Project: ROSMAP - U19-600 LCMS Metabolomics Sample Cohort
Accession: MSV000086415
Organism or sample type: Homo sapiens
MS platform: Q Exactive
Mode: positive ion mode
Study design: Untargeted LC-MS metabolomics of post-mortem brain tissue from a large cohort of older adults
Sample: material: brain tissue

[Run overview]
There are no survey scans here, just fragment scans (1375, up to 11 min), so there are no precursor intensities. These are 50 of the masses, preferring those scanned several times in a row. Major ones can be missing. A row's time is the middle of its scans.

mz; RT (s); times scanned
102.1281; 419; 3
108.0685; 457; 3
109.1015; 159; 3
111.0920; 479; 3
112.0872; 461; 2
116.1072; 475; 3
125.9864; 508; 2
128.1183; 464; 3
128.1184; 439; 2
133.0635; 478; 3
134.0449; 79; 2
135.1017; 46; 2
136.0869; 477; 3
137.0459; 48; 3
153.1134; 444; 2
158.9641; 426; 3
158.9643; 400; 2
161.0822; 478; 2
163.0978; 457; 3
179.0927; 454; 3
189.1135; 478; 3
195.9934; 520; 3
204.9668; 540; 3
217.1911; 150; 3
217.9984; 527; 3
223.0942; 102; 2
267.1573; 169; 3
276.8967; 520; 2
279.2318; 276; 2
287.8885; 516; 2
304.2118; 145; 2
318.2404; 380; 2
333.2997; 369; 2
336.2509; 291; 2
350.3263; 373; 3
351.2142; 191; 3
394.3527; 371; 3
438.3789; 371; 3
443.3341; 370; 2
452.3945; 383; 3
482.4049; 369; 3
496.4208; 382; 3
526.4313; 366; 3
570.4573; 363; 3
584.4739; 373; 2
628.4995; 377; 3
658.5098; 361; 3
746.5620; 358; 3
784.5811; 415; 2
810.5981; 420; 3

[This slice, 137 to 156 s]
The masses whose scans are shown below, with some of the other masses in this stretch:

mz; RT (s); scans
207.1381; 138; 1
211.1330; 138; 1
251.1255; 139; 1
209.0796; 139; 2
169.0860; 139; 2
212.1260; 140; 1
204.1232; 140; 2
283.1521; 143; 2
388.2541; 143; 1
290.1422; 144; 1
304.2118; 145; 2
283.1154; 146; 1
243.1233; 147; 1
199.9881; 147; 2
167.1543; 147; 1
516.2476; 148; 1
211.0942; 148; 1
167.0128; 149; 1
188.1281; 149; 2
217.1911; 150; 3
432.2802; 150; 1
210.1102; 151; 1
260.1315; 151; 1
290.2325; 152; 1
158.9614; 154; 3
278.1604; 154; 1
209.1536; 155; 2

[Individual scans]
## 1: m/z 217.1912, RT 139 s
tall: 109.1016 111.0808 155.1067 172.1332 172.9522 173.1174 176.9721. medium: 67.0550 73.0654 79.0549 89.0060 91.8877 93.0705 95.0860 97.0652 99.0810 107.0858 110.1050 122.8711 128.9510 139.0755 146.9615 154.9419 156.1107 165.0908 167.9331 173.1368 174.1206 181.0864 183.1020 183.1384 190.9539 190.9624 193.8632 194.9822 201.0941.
Tentative composition C11H25N2O2+. Some main peaks are unassigned, so the spectrum may be mixed.

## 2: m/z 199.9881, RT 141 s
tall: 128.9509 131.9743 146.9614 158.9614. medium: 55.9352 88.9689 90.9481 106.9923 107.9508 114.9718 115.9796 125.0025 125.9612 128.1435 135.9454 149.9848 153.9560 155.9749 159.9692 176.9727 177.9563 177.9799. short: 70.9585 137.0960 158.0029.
Reads as inorganic or metal-containing ion.

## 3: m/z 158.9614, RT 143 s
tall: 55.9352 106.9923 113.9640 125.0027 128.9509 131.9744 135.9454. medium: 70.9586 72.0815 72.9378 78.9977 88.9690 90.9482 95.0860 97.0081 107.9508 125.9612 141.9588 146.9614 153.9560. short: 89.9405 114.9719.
Reads as salt cluster ion.

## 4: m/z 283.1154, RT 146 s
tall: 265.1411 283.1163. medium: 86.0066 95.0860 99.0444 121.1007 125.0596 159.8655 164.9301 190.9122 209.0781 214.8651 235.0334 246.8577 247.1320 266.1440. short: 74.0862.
The ion is C12H20NaO6+. This ion alone may not settle the call.

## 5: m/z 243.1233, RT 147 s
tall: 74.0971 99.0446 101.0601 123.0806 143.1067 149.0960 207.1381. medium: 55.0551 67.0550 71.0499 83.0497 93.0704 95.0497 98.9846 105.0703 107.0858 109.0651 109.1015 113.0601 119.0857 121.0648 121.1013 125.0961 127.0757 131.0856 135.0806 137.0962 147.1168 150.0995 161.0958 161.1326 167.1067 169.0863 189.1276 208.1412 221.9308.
Tentative composition C12H19O5+.
Peaks: m/z 55.0551 C4H7+ (C8H12O5 lost); m/z 67.0550 C5H7+ (C7H12O5 lost); m/z 71.0499 C4H7O+ (C8H12O4 lost); m/z 83.0497 C5H7O+ (C7H12O4 lost); m/z 93.0704 C7H9+ (C5H10O5 lost); m/z 95.0497 C6H7O+ (C6H12O4 lost); m/z 99.0446 C5H7O2+ (C7H12O3 lost); m/z 101.0601 C5H9O2+ (C7H10O3 lost); m/z 105.0703 C8H9+ (C4H10O5 lost); m/z 107.0858 C8H11+ (C4H8O5 lost); m/z 109.0651 C7H9O+ (C5H10O4 lost); m/z 109.1015 C8H13+ (C4H6O5 lost); m/z 113.0601 C6H9O2+ (C6H10O3 lost); m/z 119.0857 C9H11+ (C3H8O5 lost); m/z 121.0648 C8H9O+ (C4H10O4 lost); m/z 121.1013 C9H13+ (C3H6O5 lost); m/z 123.0806 C8H11O+ (C4H8O4 lost); m/z 125.0961 C8H13O+ (C4H6O4 lost); m/z 127.0757 C7H11O2+ (C5H8O3 lost); m/z 131.0856 C10H11+; m/z 135.0806 C9H11O+ (C3H8O4 lost); m/z 137.0962 C9H13O+ (C3H6O4 lost); m/z 143.1067 C8H15O2+ (C4H4O3 lost); m/z 147.1168 C11H15+ (CH4O5 lost); m/z 149.0960 C10H13O+ (C2H6O4 lost); m/z 161.0958 C11H13O+; m/z 167.1067 C10H15O2+ (C2H4O3 lost); m/z 169.0863 C9H13O3+ (C3H6O2 lost)

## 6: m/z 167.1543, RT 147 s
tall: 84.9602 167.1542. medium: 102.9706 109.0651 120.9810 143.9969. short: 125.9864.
Tentative composition C10H19N2+. This ion alone may not settle the call. Some main peaks are unassigned, so the spectrum may be mixed.

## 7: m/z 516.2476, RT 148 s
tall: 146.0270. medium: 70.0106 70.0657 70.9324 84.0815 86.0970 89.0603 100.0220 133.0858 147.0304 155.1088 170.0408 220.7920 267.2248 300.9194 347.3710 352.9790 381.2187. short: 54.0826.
Small ions: 89.0603 C4H9O2+, 86.0970 C5H12N+, 70.0657 C4H8N+. Possible markers: 89.0603 (polyethylene glycol unit), 86.0970 (leucine or isoleucine immonium). No confident formula. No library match.

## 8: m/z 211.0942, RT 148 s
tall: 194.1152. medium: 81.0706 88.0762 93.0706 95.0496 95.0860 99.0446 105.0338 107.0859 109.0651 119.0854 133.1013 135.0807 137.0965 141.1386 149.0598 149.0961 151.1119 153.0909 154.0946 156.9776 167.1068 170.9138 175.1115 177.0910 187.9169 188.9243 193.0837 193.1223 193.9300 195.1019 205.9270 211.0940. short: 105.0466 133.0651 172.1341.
Ion C9H16NaO4+, likely [M+Na]+ of C9H16O4; structure open. Some main peaks are unassigned, so the spectrum may be mixed.

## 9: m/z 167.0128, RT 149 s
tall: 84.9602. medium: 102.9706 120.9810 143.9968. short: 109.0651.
Reads as inorganic or metal-containing ion.

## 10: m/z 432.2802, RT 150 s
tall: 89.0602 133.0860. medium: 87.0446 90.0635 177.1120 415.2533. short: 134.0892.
Likely Nonaethylene glycol, OCCOCCOCCOCCOCCOCCOCCOCCOCCO (C18H38O10, [M+NH4]+). Class: Organooxygen compounds.
Peaks: m/z 87.0446 C4H7O2+; m/z 89.0602 C4H9O2+ (*CCOCCO); m/z 133.0860 C6H13O3+ (*CCOCCOCCO); m/z 177.1120 C8H17O4+ (*CCOCCOCCOCCO)
Candidates for C18H38O10 [M+NH4]+, with the chance of each: Nonaethylene glycol, OCCOCCOCCOCCOCCOCCOCCOCCOCCO, p=0.88; something else, p=0.12

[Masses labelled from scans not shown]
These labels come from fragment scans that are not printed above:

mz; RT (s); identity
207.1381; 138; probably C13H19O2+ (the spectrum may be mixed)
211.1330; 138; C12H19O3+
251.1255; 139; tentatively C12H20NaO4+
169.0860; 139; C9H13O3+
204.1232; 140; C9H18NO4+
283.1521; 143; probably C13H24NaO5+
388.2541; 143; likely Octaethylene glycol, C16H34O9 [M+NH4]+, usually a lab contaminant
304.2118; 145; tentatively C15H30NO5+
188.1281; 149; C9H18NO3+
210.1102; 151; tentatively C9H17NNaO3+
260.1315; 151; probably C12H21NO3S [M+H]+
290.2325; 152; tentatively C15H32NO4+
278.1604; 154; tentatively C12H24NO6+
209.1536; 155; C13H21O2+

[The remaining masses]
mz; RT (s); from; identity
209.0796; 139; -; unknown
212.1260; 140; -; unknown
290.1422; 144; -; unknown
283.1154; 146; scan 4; probably C12H20NaO6+
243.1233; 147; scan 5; tentatively C12H19O5+
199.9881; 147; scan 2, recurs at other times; probably an inorganic or metal-containing ion (perhaps background, or a peak's tail)
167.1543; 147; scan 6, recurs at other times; tentatively C10H19N2+ (the spectrum may be mixed) (perhaps background, or a peak's tail)
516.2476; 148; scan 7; unknown
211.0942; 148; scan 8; probably C9H16O4 [M+Na]+ (the spectrum may be mixed)
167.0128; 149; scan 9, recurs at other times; probably an inorganic or metal-containing ion (perhaps background, or a peak's tail)
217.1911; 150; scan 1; tentatively C11H25N2O2+ (the spectrum may be mixed)
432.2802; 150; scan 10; likely Nonaethylene glycol, C18H38O10 [M+NH4]+, usually a lab contaminant
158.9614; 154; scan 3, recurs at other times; probably a salt cluster ion (perhaps background, or a peak's tail)